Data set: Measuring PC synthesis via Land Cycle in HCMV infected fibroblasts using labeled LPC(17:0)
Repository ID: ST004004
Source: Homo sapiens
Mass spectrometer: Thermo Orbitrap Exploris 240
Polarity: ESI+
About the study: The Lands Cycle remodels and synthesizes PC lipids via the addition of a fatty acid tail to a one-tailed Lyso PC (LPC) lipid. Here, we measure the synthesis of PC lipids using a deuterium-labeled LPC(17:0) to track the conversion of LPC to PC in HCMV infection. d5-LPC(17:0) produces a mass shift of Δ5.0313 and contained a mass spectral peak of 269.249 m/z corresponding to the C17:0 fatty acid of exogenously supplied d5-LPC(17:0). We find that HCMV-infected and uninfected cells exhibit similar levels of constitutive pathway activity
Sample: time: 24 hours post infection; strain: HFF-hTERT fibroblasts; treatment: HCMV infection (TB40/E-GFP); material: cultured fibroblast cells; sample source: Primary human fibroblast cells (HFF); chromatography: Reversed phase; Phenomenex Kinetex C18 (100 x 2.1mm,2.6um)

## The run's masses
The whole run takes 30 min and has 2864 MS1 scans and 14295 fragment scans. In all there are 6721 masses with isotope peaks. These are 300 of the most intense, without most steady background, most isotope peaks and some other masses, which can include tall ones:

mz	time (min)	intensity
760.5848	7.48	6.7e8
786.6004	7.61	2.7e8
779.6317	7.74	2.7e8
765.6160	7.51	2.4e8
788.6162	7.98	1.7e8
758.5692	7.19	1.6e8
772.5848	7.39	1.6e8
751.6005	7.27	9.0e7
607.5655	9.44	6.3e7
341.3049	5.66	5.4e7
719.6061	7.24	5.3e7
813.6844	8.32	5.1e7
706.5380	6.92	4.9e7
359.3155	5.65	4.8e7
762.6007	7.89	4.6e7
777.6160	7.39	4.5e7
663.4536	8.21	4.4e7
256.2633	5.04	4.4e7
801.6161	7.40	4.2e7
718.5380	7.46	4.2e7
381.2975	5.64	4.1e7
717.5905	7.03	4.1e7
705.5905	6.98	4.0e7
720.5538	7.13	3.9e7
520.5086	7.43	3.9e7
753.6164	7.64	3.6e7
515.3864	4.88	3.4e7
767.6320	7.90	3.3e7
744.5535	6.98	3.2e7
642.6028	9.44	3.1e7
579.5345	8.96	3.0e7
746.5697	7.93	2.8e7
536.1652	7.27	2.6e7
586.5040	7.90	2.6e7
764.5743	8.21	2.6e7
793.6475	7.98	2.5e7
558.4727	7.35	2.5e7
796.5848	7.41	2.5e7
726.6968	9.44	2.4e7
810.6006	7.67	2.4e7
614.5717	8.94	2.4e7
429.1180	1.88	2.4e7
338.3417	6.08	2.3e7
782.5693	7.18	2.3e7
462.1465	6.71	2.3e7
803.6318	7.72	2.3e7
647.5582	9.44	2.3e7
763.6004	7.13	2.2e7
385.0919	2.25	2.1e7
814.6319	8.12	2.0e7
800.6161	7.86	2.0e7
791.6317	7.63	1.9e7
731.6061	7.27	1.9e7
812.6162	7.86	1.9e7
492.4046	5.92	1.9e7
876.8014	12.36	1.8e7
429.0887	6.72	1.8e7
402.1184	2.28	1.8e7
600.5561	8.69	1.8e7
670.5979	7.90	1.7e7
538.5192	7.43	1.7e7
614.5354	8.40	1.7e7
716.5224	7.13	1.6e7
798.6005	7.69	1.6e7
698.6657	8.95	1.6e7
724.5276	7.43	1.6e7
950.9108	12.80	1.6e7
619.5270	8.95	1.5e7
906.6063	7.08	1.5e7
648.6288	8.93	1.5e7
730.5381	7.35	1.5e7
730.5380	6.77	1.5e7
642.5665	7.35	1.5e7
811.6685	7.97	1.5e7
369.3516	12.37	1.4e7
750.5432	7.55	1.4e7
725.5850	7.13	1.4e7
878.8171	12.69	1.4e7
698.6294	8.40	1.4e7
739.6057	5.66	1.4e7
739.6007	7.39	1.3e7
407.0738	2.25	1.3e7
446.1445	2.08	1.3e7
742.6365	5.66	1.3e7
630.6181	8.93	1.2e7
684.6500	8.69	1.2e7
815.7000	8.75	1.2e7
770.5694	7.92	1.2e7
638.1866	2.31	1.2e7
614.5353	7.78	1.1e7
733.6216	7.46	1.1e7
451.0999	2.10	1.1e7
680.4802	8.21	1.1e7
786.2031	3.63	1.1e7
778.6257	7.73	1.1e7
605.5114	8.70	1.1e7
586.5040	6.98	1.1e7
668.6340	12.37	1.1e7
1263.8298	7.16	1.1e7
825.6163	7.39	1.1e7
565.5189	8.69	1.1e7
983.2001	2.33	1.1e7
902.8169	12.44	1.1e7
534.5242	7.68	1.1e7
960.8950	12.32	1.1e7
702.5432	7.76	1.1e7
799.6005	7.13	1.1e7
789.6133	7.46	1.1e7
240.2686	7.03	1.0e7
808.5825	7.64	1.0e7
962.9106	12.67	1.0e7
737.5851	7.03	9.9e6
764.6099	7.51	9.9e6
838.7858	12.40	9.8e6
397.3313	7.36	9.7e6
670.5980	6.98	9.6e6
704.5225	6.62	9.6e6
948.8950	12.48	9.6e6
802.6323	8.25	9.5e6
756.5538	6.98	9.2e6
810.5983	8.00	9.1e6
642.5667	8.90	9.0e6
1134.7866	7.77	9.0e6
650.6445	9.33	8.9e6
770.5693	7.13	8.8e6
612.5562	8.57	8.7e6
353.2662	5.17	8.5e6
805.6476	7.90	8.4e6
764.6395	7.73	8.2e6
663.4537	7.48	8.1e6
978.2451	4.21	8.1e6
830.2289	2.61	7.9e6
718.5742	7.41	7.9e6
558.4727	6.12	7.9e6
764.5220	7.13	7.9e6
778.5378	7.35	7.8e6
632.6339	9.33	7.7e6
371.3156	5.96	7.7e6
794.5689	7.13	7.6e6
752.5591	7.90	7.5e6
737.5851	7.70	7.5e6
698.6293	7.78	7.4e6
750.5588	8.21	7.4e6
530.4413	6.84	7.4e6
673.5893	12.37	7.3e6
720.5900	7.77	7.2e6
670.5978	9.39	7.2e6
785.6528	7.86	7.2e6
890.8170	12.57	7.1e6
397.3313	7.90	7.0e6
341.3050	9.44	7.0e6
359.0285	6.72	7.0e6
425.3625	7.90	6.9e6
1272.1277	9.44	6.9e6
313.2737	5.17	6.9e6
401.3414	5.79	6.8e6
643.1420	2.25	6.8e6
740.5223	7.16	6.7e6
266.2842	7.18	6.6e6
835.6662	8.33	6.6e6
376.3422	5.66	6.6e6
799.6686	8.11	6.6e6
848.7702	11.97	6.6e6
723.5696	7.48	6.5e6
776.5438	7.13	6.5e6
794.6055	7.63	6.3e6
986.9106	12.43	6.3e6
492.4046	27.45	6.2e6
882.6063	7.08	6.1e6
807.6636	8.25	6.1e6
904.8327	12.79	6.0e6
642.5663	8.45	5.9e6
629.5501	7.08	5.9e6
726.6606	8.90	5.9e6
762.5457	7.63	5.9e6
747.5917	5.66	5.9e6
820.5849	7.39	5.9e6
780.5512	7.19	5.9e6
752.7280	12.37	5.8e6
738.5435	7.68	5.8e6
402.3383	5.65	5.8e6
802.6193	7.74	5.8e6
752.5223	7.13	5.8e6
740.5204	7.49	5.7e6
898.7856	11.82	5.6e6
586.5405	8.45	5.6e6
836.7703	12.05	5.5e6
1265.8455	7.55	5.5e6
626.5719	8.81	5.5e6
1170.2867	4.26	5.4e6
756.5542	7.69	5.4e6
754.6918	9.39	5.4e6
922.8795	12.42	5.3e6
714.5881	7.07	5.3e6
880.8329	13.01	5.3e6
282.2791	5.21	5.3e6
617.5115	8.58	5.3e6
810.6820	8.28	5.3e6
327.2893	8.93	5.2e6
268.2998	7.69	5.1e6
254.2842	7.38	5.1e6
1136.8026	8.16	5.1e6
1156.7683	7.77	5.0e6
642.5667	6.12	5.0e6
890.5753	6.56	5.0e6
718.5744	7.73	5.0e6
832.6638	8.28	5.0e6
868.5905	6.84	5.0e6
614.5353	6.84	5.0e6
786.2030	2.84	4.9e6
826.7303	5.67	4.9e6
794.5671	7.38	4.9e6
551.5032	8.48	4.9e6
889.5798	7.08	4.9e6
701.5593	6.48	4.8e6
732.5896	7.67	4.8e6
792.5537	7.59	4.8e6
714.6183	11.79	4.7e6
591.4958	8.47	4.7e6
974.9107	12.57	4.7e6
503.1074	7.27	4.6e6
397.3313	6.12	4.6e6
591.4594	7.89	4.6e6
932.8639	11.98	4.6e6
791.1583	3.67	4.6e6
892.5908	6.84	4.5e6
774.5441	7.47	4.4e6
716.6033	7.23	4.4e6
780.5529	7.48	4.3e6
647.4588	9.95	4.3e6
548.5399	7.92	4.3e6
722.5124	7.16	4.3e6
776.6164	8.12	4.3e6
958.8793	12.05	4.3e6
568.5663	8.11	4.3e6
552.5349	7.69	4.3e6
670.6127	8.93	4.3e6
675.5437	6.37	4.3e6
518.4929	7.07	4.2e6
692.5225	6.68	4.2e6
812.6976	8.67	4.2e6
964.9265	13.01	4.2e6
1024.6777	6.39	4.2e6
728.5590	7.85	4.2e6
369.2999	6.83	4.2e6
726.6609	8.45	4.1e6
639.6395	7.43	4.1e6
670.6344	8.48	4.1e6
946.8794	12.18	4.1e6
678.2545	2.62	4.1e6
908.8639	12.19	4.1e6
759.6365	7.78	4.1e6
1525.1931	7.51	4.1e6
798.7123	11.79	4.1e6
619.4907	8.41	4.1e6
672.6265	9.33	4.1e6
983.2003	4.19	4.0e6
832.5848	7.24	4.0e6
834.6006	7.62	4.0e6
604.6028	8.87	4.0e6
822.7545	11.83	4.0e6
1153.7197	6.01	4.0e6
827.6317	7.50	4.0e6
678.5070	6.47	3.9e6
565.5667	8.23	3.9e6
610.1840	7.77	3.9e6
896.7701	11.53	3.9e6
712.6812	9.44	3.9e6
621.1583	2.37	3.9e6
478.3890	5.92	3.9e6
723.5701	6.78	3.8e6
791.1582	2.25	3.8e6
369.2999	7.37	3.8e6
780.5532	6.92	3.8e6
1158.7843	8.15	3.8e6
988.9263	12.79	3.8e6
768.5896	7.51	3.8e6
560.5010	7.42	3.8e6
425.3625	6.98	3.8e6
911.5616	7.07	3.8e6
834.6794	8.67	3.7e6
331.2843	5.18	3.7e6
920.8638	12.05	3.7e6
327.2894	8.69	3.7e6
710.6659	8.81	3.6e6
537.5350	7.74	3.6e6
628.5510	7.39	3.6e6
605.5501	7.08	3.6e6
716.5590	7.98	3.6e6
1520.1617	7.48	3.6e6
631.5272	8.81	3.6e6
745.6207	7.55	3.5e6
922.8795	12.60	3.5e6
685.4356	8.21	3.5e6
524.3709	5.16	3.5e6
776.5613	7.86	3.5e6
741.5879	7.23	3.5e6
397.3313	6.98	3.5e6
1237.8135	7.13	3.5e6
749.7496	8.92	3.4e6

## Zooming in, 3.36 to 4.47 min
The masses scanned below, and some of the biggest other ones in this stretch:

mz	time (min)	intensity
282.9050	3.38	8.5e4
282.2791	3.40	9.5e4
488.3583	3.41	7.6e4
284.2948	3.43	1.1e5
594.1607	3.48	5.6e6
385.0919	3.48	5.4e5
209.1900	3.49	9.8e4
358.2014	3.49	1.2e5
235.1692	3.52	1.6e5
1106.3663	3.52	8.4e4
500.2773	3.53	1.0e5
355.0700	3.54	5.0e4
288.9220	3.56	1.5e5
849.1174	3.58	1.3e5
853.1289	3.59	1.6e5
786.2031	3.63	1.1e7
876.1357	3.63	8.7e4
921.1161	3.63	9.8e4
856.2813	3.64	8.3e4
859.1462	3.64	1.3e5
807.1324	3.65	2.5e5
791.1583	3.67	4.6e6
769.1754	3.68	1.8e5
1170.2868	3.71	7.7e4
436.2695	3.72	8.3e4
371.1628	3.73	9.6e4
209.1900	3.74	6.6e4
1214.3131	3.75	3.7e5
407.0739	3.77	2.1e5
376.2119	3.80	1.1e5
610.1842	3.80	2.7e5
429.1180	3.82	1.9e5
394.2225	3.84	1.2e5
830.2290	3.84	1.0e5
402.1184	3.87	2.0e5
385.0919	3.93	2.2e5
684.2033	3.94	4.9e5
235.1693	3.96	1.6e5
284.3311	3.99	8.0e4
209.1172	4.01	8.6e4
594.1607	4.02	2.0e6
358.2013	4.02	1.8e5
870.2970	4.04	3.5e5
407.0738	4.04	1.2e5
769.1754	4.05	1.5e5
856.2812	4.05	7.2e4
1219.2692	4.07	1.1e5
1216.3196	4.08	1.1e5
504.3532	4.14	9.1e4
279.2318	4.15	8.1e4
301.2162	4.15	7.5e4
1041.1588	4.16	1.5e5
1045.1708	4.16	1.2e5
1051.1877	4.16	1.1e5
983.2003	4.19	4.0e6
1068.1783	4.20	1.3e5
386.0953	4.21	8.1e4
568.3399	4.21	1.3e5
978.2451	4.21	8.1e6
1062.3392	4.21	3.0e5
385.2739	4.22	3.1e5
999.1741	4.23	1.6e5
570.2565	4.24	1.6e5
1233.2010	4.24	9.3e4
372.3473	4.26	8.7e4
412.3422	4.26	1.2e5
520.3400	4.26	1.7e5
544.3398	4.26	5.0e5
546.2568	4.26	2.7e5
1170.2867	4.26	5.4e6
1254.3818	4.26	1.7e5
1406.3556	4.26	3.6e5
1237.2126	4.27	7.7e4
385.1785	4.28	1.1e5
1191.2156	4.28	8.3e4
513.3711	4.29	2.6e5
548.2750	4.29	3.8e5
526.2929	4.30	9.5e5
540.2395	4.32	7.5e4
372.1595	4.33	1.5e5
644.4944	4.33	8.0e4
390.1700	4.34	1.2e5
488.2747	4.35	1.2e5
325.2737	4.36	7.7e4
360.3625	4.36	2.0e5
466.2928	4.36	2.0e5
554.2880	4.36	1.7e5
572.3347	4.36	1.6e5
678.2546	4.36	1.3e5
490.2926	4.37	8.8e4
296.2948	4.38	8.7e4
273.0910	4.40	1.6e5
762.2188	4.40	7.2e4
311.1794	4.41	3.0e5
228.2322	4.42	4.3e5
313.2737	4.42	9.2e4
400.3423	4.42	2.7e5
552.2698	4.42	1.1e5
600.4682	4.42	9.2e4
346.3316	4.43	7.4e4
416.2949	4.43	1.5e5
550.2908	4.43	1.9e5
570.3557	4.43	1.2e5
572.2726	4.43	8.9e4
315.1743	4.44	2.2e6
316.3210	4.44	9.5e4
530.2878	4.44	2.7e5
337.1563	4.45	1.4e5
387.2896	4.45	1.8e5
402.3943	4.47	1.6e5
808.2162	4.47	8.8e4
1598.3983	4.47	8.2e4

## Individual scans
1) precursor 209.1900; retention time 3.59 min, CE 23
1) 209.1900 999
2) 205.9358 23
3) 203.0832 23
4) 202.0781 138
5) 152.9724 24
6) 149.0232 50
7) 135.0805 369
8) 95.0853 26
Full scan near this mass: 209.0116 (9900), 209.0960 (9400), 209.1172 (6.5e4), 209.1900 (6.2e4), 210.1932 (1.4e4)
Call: Tentative composition C14H25O+. A better scan would help confirm this. The spectrum may be mixed.

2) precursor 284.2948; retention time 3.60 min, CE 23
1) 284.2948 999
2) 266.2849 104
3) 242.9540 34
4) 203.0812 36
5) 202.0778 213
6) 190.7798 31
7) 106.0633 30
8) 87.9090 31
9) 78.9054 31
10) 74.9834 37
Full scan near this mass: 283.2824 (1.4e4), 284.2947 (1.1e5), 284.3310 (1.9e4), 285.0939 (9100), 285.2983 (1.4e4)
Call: Tentative composition C18H38NO+.

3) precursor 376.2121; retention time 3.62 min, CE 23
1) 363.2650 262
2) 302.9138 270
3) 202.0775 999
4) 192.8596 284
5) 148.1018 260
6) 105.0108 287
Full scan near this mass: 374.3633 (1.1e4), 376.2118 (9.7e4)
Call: Tentative composition C21H30NO5+. Another ion of the same compound would help confirm this. Much of the strong signal is not assigned to this ion.

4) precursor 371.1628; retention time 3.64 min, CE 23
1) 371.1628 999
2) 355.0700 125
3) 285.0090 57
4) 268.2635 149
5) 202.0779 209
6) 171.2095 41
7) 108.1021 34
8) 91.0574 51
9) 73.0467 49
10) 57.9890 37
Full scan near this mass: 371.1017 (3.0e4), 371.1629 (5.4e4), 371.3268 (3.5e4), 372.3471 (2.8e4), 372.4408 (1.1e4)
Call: Reads as siloxane background ion. A better scan would help confirm this. (p = 0.93) The spectrum may be mixed.

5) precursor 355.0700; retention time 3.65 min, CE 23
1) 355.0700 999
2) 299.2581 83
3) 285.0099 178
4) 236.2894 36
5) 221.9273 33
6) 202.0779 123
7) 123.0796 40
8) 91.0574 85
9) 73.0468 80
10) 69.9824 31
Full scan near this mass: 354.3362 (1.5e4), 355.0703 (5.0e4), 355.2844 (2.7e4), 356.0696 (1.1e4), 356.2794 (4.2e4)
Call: Reads as siloxane background ion. (p = 0.95)

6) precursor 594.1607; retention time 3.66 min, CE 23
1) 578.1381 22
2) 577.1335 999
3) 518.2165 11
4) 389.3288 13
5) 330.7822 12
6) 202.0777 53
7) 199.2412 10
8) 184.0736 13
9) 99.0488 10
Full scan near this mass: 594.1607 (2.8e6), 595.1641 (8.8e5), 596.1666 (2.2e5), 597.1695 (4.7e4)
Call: Tentative composition C30H28NO12+. (p = 0.72).
Fragment ions: 577.1335: C30H25O12+ loss of NH3

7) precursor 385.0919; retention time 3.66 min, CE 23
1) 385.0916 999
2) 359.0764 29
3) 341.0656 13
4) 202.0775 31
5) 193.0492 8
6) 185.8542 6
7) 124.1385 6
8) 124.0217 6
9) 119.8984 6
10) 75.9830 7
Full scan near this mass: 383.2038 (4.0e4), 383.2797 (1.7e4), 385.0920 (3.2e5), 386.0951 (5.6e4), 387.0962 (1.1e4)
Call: [M+H]+ of C20H16O8; best candidate, uncertain: O=C1OCCOC(=O)c2ccc(cc2)C(=O)OCCOC(=O)c2ccc1cc2. A better scan would help confirm this. (p = 0.57).
Possible structures for C20H16O8 [M+H]+ (probability): 57% O=C1OCCOC(=O)c2ccc(cc2)C(=O)OCCOC(=O)c2ccc1cc2 | 3% O=C1OCCOC(=O)c2cccc(c2)C(=O)OCCOC(=O)c2cccc1c2 | 40% something else
Fragment ions: 193.0492: C10H9O4+ | 202.0775: C16H10+• | 341.0656: C18H13O7+ loss of C2H4O | 359.0764: C18H15O8+ loss of C2H2 | 385.0916: precursor

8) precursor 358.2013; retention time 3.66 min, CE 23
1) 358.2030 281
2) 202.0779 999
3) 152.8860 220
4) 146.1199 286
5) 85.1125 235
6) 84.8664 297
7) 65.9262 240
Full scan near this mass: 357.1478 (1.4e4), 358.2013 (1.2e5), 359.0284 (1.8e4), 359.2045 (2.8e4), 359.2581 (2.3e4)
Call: Tentative composition C21H28NO4+. A better scan would help confirm this. Much of the strong signal is not assigned to this ion.

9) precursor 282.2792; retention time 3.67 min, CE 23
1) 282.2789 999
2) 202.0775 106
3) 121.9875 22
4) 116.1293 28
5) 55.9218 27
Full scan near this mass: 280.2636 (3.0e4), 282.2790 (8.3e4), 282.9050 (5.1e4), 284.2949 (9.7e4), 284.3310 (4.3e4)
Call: Tentative composition C18H36NO+.

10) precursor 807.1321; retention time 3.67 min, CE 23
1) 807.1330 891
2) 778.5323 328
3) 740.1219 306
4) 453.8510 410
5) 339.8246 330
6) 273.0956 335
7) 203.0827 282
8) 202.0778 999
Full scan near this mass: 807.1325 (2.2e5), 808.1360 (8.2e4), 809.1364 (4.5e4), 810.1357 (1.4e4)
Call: Tentative composition C40H32KO16+. Another ion of the same compound would help confirm this.

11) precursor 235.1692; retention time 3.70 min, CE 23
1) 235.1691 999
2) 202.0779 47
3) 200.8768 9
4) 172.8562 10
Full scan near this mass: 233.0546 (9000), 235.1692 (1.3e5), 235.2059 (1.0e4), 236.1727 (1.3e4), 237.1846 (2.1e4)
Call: Tentative composition C15H23O2+.

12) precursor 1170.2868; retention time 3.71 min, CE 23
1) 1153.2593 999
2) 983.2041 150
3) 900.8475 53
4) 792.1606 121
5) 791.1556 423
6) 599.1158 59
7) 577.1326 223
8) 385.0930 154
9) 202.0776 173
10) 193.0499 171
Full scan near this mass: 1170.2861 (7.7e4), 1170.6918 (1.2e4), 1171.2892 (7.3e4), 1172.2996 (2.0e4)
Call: [M+NH4]+ of C60H48O24; best candidate, uncertain: O=C1OCCOC(=O)c2ccc(cc2)C(=O)OCCOC(=O)c2ccc(cc2)C(=O)OCCOC(=O)c2ccc(cc2)C(=O)OCCOC(=O)c2ccc(cc2)C(=O)OCCOC(=O)c2ccc(cc2)C(=O)OCCOC(=O)c2ccc1cc2. A better scan would help confirm this. (p = 0.61).
Possible structures for C60H48O24 [M+NH4]+ (probability): 61% O=C1OCCOC(=O)c2ccc(cc2)C(=O)OCCOC(=O)c2ccc(cc2)C(=O)OCCOC(=O)c2ccc(cc2)C(=O)OCCOC(=O)c2ccc(cc2)C(=O)OCCOC(=O)c2ccc(cc2)C(=O)OCCOC(=O)c2ccc1cc2 | 39% something else
Fragment ions: 193.0499: C10H9O4+ | 202.0776: C16H10+• | 791.1556: C49H27O11+ | 983.2041: C52H39O20+ | 1153.2593: C60H49O24+ loss of NH3

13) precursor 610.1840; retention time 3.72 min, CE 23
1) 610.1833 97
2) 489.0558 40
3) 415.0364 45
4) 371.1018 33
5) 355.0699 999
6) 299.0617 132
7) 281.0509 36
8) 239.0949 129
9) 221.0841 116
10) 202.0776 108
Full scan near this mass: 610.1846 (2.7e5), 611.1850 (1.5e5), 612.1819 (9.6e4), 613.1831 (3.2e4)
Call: Reads as siloxane background ion. (p = 0.95)

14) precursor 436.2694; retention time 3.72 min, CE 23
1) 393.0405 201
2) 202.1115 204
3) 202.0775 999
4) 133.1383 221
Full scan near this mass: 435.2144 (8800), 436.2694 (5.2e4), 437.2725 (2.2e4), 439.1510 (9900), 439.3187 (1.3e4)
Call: Tentative composition C24H38NO6+. (p = 0.60).
Fragment ions: 202.0775: C16H10+•

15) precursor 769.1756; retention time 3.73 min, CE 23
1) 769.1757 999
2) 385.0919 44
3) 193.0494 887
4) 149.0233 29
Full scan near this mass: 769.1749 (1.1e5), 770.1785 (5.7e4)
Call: Elutes with scan 10, and together they fit one molecule, C40H32O16, as [M+K]+ there and [M+H]+ here. That would make the ion C40H33O16+.
Fragment ions: 193.0494: C10H9O4+ | 385.0919: C20H17O8+ | 769.1757: precursor

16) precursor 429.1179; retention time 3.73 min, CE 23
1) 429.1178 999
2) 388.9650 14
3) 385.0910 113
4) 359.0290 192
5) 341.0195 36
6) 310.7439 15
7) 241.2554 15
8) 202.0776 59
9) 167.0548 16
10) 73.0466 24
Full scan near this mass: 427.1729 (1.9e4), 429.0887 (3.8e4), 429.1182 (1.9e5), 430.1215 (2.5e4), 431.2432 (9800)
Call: Reads as siloxane background ion. (p = 0.95)

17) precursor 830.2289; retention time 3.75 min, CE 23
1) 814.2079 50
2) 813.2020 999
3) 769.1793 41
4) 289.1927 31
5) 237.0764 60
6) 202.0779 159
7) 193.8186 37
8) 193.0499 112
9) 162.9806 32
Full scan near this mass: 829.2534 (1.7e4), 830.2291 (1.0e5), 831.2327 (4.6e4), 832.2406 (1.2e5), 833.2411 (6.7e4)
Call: [M+NH4]+ of C42H36O17; best candidate, uncertain: O=C1OCCOCCOC(=O)c2ccc(cc2)C(=O)OCCOC(=O)c2ccc(cc2)C(=O)OCCOC(=O)c2ccc(cc2)C(=O)OCCOC(=O)c2ccc1cc2. (p = 0.53).
Possible structures for C42H36O17 [M+NH4]+ (probability): 53% O=C1OCCOCCOC(=O)c2ccc(cc2)C(=O)OCCOC(=O)c2ccc(cc2)C(=O)OCCOC(=O)c2ccc(cc2)C(=O)OCCOC(=O)c2ccc1cc2 | 47% something else
Fragment ions: 193.0499: C10H9O4+ | 202.0779: C16H10+• | 237.0764: C12H13O5+ | 813.2020: C42H37O17+ loss of NH3

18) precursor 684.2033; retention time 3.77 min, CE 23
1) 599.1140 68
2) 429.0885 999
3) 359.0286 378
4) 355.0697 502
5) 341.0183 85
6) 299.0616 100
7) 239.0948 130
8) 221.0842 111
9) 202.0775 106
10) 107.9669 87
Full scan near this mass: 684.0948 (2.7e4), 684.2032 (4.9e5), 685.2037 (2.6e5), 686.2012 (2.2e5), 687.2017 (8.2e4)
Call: Reads as siloxane background ion. (p = 0.95)

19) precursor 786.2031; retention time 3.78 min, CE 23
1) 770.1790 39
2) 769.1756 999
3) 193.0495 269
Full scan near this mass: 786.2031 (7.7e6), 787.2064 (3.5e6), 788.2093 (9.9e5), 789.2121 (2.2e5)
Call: Elutes with scan 10, and the two masses fit one molecule, C40H32O16, as [M+K]+ there and [M+NH4]+ here. Likely O=C1OCCOC(=O)c2ccc(cc2)C(=O)OCCOC(=O)c2ccc(cc2)C(=O)OCCOC(=O)c2ccc(cc2)C(=O)OCCOC(=O)c2ccc1cc2 (C40H32O16, [M+NH4]+). (p = 0.72).
Possible structures for C40H32O16 [M+NH4]+ (probability): 72% O=C1OCCOC(=O)c2ccc(cc2)C(=O)OCCOC(=O)c2ccc(cc2)C(=O)OCCOC(=O)c2ccc(cc2)C(=O)OCCOC(=O)c2ccc1cc2 | 28% something else
Fragment ions: 193.0495: C10H9O4+ | 769.1756: C40H33O16+ loss of NH3

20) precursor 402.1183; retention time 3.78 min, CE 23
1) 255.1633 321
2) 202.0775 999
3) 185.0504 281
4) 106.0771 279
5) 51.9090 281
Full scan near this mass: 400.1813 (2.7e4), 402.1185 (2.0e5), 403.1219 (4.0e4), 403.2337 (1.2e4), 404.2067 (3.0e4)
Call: Tentative composition C20H20NO8+. Another ion of the same compound would help confirm this. (p = 0.85).
Fragment ions: 106.0771: C8H10+• | 202.0775: C16H10+•

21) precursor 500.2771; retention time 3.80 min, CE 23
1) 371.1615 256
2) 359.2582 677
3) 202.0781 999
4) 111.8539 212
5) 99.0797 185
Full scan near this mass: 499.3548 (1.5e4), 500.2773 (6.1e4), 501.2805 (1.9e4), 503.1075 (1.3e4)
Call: LPE 20:5, C25H42NO7P, [M+H]+; lysophosphatidylethanolamine by its class-specific fragments. Double-bond position and branching are not determined.
Fragment ions: 99.0797: C6H11O+ | 359.2582: C23H35O3+ | 371.1615: C18H28O6P+

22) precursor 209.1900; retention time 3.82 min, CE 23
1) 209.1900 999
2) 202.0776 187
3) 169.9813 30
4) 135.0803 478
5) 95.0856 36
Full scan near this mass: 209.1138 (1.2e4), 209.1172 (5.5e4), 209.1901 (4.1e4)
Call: Composition C14H25O+; not identified further. A better scan would help confirm this. The spectrum may be mixed.

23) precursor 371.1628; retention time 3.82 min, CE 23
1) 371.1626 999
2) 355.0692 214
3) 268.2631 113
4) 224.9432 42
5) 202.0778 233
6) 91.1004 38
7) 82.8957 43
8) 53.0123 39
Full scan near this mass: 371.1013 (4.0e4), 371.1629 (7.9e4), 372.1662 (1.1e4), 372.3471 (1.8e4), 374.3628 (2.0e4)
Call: Reads as siloxane background ion. A better scan would help confirm this. (p = 0.93)

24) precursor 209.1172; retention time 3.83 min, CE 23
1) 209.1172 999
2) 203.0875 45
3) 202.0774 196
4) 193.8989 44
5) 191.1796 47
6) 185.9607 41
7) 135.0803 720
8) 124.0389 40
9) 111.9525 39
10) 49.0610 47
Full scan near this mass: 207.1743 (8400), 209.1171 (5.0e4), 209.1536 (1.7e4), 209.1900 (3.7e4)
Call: Tentative composition C12H17O3+. (p = 0.86) The spectrum may be mixed.
Fragment ions: 135.0803: C9H11O+ loss of C3H6O2 | 209.1172: precursor

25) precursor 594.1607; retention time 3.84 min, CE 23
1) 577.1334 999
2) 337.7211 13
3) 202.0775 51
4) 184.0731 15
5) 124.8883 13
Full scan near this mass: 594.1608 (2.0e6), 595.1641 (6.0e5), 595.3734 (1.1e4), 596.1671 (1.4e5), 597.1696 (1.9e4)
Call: Tentative composition C30H28NO12+. (p = 0.61).
Fragment ions: 577.1334: C30H25O12+ loss of NH3

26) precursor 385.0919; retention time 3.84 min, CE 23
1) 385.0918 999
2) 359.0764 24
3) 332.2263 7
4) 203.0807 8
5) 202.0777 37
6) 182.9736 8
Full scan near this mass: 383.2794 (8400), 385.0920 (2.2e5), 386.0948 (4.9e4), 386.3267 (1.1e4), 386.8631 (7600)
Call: [M+H]+ of C20H16O8; best candidate, uncertain: O=C1OCCOC(=O)c2ccc(cc2)C(=O)OCCOC(=O)c2ccc1cc2. A better scan would help confirm this. (p = 0.57).
Possible structures for C20H16O8 [M+H]+ (probability): 57% O=C1OCCOC(=O)c2ccc(cc2)C(=O)OCCOC(=O)c2ccc1cc2 | 3% O=C1OCCOC(=O)c2cccc(c2)C(=O)OCCOC(=O)c2cccc1c2 | 40% something else
Fragment ions: 202.0777: C16H10+• | 359.0764: C18H15O8+ loss of C2H2 | 385.0918: precursor

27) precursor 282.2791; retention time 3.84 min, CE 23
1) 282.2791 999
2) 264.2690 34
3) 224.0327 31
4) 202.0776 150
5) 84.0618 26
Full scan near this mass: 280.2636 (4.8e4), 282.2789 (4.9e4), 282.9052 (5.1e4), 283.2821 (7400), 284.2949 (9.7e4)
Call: Tentative composition C18H36NO+. The spectrum may be mixed.

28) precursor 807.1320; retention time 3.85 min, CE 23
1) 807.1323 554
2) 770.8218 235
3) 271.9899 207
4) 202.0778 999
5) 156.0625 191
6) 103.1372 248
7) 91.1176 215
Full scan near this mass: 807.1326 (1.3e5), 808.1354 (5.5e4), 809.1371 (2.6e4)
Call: Elutes with scan 19, and together they fit one molecule, C40H32O16, as [M+NH4]+ there and [M+K]+ here. So this ion is probably C40H32KO16+.

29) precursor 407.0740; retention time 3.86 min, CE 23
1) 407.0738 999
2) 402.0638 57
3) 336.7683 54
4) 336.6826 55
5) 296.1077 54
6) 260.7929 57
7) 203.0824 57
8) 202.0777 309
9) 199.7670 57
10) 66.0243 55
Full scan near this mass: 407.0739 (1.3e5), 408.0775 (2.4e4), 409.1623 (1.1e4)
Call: Tentative composition C20H16NaO8+. Another ion of the same compound would help confirm this.

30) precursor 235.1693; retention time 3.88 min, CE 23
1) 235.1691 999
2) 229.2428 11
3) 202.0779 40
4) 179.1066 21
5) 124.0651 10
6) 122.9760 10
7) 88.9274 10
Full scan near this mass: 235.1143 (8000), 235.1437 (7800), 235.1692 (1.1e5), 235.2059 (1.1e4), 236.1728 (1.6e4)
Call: Tentative composition C15H23O2+. A better scan would help confirm this.

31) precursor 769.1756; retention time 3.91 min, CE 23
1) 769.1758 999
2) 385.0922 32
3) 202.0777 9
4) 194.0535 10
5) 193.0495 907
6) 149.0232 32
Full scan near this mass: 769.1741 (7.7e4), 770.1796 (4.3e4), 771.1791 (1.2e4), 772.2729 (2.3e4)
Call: Tentative composition C40H33O16+. Another ion of the same compound would help confirm this. (p = 0.75).
Fragment ions: 193.0495: C10H9O4+ | 769.1758: precursor

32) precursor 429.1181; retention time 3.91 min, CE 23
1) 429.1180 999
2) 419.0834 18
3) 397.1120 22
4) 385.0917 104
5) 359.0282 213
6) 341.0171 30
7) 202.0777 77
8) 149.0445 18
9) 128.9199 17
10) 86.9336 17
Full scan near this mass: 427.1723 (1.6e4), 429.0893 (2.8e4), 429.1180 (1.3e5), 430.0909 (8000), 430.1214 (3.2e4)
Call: Reads as siloxane background ion. (p = 0.95)

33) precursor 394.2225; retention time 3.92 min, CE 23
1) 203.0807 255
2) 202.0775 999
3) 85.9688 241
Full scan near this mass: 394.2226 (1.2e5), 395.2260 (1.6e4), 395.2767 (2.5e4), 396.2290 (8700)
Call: Tentative composition C21H32NO6+. Another ion of the same compound would help confirm this. (p = 0.59).
Fragment ions: 202.0775: C16H10+•

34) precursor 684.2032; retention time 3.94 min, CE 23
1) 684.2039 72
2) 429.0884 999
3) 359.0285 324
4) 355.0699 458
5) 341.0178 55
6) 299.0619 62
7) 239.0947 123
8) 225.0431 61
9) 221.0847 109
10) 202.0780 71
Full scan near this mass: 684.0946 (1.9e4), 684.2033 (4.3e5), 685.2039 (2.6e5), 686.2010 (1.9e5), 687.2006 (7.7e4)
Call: Reads as siloxane background ion. (p = 0.95)

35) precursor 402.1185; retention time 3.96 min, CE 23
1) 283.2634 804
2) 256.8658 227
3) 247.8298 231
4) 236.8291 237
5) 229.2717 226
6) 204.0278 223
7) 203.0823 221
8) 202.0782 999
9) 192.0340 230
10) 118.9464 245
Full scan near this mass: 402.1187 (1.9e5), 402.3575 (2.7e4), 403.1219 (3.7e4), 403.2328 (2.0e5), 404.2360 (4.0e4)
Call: Tentative composition C20H20NO8+. Another ion of the same compound would help confirm this.

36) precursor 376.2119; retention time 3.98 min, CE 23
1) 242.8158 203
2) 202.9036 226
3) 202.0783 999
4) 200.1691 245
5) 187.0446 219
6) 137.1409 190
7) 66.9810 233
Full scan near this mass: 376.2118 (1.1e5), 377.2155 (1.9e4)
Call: Tentative composition C21H30NO5+. A better scan would help confirm this. Much of the strong signal is not assigned to this ion.

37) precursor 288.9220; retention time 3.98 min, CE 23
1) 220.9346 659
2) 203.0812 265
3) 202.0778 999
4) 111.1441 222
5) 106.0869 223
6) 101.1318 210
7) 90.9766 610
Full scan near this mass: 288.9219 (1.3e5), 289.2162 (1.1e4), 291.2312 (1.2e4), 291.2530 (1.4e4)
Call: Reads as inorganic or metal-containing ion. A better scan would help confirm this. (p = 0.78)

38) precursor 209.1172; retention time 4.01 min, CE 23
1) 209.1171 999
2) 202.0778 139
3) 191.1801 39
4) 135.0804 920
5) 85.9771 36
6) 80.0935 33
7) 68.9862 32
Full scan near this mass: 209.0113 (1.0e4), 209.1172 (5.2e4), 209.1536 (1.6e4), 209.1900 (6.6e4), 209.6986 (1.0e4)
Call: Composition C12H17O3+; not identified further. (p = 0.96).
Fragment ions: 135.0804: C9H11O+ loss of C3H6O2 | 209.1171: precursor

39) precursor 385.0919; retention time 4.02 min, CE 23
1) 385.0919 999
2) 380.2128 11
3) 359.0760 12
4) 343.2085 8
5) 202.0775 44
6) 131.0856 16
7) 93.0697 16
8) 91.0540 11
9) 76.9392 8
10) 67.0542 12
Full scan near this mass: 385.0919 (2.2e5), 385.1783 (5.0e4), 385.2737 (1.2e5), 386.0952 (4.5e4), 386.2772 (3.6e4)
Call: [M+H]+ of C20H16O8; best candidate, uncertain: O=C1OCCOC(=O)c2ccc(cc2)C(=O)OCCOC(=O)c2ccc1cc2. A better scan would help confirm this. (p = 0.57).
Possible structures for C20H16O8 [M+H]+ (probability): 57% O=C1OCCOC(=O)c2ccc(cc2)C(=O)OCCOC(=O)c2ccc1cc2 | 3% O=C1OCCOC(=O)c2cccc(c2)C(=O)OCCOC(=O)c2cccc1c2 | 40% something else
Fragment ions: 67.0542: C5H7+ | 91.0540: C7H7+ | 93.0697: C7H9+ | 131.0856: C10H11+ | 202.0775: C16H10+• | 359.0760: C18H15O8+ loss of C2H2 | 385.0919: precursor

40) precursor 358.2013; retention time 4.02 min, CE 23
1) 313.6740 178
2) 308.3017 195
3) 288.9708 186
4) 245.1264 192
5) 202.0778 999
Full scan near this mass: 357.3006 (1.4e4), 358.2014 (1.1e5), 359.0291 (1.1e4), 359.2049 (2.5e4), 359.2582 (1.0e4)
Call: Tentative composition C21H28NO4+. A better scan would help confirm this. Much of the strong signal is not assigned to this ion.

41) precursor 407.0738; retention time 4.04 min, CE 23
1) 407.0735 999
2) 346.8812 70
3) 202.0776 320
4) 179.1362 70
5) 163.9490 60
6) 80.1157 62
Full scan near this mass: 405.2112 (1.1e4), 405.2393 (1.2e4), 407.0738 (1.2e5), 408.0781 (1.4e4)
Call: [M+Na]+ of C20H16O8; best candidate, uncertain: O=C1OCCOC(=O)c2ccc(cc2)C(=O)OCCOC(=O)c2ccc1cc2. Another ion of the same compound would help confirm this. (p = 0.57).
Fragment ions: 202.0776: C16H10+• | 407.0735: precursor

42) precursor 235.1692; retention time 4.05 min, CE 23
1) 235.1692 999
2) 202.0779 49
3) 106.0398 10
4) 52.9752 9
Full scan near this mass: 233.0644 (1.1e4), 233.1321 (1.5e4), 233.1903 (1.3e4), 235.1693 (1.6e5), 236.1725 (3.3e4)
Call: Tentative composition C15H23O2+.

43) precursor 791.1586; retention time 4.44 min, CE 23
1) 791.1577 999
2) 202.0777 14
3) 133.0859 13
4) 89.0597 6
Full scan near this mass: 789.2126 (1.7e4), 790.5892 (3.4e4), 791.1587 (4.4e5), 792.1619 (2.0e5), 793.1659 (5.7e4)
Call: This mass peaks at the same time as that of scan 19, and together they fit one molecule, C40H32O16, as [M+NH4]+ there and [M+Na]+ here. [M+Na]+ of C40H32O16; best candidate, uncertain: O=C1OCCOC(=O)c2ccc(cc2)C(=O)OCCOC(=O)c2ccc(cc2)C(=O)OCCOC(=O)c2ccc(cc2)C(=O)OCCOC(=O)c2ccc1cc2. Another ion of the same compound would help confirm this. (p = 0.67).
Fragment ions: 89.0597: C4H9O2+ | 133.0859: C6H13O3+ | 202.0777: C16H10+• | 791.1577: precursor

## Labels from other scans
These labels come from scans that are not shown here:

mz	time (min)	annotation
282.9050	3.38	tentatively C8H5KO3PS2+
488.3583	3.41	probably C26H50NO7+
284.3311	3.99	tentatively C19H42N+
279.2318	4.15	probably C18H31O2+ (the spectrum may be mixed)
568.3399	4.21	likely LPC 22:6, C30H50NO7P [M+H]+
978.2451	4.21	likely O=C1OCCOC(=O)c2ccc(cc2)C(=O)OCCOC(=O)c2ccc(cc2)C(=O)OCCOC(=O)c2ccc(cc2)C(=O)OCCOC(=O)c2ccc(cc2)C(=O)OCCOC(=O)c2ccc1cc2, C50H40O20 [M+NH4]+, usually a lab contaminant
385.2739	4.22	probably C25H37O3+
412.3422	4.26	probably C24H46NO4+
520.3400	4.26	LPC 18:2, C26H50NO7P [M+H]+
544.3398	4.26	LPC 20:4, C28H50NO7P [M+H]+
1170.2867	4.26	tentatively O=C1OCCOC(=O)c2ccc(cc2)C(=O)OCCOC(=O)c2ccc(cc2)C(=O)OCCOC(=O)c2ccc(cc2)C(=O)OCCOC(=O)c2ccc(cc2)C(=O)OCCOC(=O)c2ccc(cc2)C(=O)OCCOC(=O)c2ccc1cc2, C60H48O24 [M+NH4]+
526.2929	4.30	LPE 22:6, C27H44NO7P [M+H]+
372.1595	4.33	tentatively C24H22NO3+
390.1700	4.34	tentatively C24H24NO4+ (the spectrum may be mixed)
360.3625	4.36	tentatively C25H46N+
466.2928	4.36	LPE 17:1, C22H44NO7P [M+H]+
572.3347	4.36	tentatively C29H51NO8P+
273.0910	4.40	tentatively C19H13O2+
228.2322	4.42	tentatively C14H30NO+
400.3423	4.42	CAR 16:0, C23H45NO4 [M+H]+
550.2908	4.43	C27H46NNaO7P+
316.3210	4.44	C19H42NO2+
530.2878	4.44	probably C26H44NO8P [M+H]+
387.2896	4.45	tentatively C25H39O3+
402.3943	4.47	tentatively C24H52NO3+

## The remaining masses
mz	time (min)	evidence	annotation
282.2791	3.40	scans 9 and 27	tentatively C18H36NO+
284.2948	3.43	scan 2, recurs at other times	tentatively C18H38NO+ (perhaps background, or a peak's tail)
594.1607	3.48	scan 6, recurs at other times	tentatively C30H28NO12+ (perhaps background, or a peak's tail)
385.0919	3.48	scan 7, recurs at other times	tentatively O=C1OCCOC(=O)c2ccc(cc2)C(=O)OCCOC(=O)c2ccc1cc2, C20H16O8 [M+H]+, usually a lab contaminant (perhaps background, or a peak's tail)
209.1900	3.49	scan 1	tentatively C14H25O+ (the spectrum may be mixed)
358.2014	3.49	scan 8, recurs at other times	tentatively C21H28NO4+ (the spectrum may be mixed) (perhaps background, or a peak's tail)
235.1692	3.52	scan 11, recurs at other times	tentatively C15H23O2+ (perhaps background, or a peak's tail)
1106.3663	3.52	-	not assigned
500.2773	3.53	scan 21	LPE 20:5, C25H42NO7P [M+H]+
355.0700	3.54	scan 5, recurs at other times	probably a siloxane background ion (perhaps background, or a peak's tail)
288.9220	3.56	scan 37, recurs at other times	probably an inorganic or metal-containing ion (perhaps background, or a peak's tail)
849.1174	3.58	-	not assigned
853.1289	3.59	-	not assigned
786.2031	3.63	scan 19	likely O=C1OCCOC(=O)c2ccc(cc2)C(=O)OCCOC(=O)c2ccc(cc2)C(=O)OCCOC(=O)c2ccc(cc2)C(=O)OCCOC(=O)c2ccc1cc2, C40H32O16 [M+NH4]+, usually a lab contaminant
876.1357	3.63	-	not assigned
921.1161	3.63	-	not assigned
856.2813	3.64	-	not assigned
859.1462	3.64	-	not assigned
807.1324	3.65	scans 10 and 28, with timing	probably [M+K]+ of the molecule that gives 786.2031 (C40H32O16), usually a lab contaminant
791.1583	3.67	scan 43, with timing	probably [M+Na]+ of the molecule that gives 786.2031 (C40H32O16), usually a lab contaminant
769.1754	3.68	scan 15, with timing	probably [M+H]+ of the molecule that gives 786.2031 (C40H32O16), usually a lab contaminant
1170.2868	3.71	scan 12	tentatively O=C1OCCOC(=O)c2ccc(cc2)C(=O)OCCOC(=O)c2ccc(cc2)C(=O)OCCOC(=O)c2ccc(cc2)C(=O)OCCOC(=O)c2ccc(cc2)C(=O)OCCOC(=O)c2ccc(cc2)C(=O)OCCOC(=O)c2ccc1cc2, C60H48O24 [M+NH4]+
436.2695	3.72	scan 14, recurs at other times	tentatively C24H38NO6+ (perhaps background, or a peak's tail)
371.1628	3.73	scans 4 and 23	probably a siloxane background ion
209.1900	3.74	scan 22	probably C14H25O+ (the spectrum may be mixed)
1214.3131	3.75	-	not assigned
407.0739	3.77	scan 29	tentatively C20H16NaO8+
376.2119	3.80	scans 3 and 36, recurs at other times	tentatively C21H30NO5+ (the spectrum may be mixed) (perhaps background, or a peak's tail)
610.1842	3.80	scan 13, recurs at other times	probably a siloxane background ion (perhaps background, or a peak's tail)
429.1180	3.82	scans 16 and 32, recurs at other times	probably a siloxane background ion (perhaps background, or a peak's tail)
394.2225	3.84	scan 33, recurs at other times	tentatively C21H32NO6+ (perhaps background, or a peak's tail)
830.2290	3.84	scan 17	tentatively O=C1OCCOCCOC(=O)c2ccc(cc2)C(=O)OCCOC(=O)c2ccc(cc2)C(=O)OCCOC(=O)c2ccc(cc2)C(=O)OCCOC(=O)c2ccc1cc2, C42H36O17 [M+NH4]+, usually a lab contaminant
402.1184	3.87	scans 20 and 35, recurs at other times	tentatively C20H20NO8+ (perhaps background, or a peak's tail)
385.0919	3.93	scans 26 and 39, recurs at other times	tentatively O=C1OCCOC(=O)c2ccc(cc2)C(=O)OCCOC(=O)c2ccc1cc2, C20H16O8 [M+H]+, usually a lab contaminant (perhaps background, or a peak's tail)
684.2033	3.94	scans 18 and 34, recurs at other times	probably a siloxane background ion (perhaps background, or a peak's tail)
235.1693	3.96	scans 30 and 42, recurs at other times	tentatively C15H23O2+ (perhaps background, or a peak's tail)
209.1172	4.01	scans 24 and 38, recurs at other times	tentatively C12H17O3+ (the spectrum may be mixed) (perhaps background, or a peak's tail)
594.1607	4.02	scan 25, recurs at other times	tentatively C30H28NO12+ (perhaps background, or a peak's tail)
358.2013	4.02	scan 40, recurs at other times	tentatively C21H28NO4+ (the spectrum may be mixed) (perhaps background, or a peak's tail)
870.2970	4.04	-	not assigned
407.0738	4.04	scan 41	tentatively O=C1OCCOC(=O)c2ccc(cc2)C(=O)OCCOC(=O)c2ccc1cc2, C20H16O8 [M+Na]+, usually a lab contaminant
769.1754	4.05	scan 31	tentatively C40H33O16+
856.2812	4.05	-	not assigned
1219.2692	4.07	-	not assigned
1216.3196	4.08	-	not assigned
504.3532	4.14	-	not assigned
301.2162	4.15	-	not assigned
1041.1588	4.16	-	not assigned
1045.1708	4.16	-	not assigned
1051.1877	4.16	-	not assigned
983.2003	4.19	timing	probably [M+Na]+ of the molecule that gives 978.2451 (C50H40O20), usually a lab contaminant
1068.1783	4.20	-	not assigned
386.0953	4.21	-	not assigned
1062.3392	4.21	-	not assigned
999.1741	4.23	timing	probably [M+K]+ of the molecule that gives 978.2451 (C50H40O20), usually a lab contaminant
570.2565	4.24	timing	probably [M+2Na-H]+ of the molecule that gives 526.2929 (LPE 22:6)
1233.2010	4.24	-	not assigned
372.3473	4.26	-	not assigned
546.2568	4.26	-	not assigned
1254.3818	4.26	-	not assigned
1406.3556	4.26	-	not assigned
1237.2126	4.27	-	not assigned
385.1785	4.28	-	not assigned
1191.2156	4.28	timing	probably [M+K]+ of the molecule that gives 1170.2867 (C60H48O24)
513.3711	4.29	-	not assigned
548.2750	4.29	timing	probably [M+Na]+ of the molecule that gives 526.2929 (LPE 22:6)
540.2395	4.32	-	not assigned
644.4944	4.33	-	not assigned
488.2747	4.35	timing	probably [M+Na]+ of the molecule that gives 466.2928 (LPE 17:1)
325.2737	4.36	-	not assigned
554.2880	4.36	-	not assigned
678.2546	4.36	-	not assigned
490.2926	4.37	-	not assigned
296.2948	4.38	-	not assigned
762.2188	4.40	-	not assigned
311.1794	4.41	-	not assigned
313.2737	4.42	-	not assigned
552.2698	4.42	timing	probably [M+Na]+ of the molecule that gives 530.2878 (C26H44NO8P)
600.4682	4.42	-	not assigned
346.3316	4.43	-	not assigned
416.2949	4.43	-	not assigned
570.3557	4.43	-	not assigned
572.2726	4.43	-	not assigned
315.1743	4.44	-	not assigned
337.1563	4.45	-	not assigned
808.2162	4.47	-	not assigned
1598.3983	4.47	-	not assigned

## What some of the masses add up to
- At 3.63 min, 4 masses probably come from one molecule, likely O=C1OCCOC(=O)c2ccc(cc2)C(=O)OCCOC(=O)c2ccc(cc2)C(=O)OCCOC(=O)c2ccc(cc2)C(=O)OCCOC(=O)c2ccc1cc2 (C40H32O16), usually a lab contaminant: 786.2031 [M+NH4]+, 769.1754 [M+H]+, 791.1583 [M+Na]+ and 807.1324 [M+K]+.
- At 4.21 min, 3 masses probably come from one molecule, likely O=C1OCCOC(=O)c2ccc(cc2)C(=O)OCCOC(=O)c2ccc(cc2)C(=O)OCCOC(=O)c2ccc(cc2)C(=O)OCCOC(=O)c2ccc(cc2)C(=O)OCCOC(=O)c2ccc1cc2 (C50H40O20), usually a lab contaminant: 978.2451 [M+NH4]+, 983.2003 [M+Na]+ and 999.1741 [M+K]+.
- At 4.26 min, 2 masses probably come from one molecule, tentatively O=C1OCCOC(=O)c2ccc(cc2)C(=O)OCCOC(=O)c2ccc(cc2)C(=O)OCCOC(=O)c2ccc(cc2)C(=O)OCCOC(=O)c2ccc(cc2)C(=O)OCCOC(=O)c2ccc(cc2)C(=O)OCCOC(=O)c2ccc1cc2 (C60H48O24): 1170.2867 [M+NH4]+ and 1191.2156 [M+K]+.
- At 4.30 min, 3 masses probably come from one molecule, LPE 22:6 (C27H44NO7P): 526.2929 [M+H]+, 548.2750 [M+Na]+ and 570.2565 [M+2Na-H]+.
- At 4.36 min, 2 masses probably come from one molecule, LPE 17:1 (C22H44NO7P): 466.2928 [M+H]+ and 488.2747 [M+Na]+.
- At 4.44 min, 2 masses probably come from one molecule, C26H44NO8P: 530.2878 [M+H]+ and 552.2698 [M+Na]+.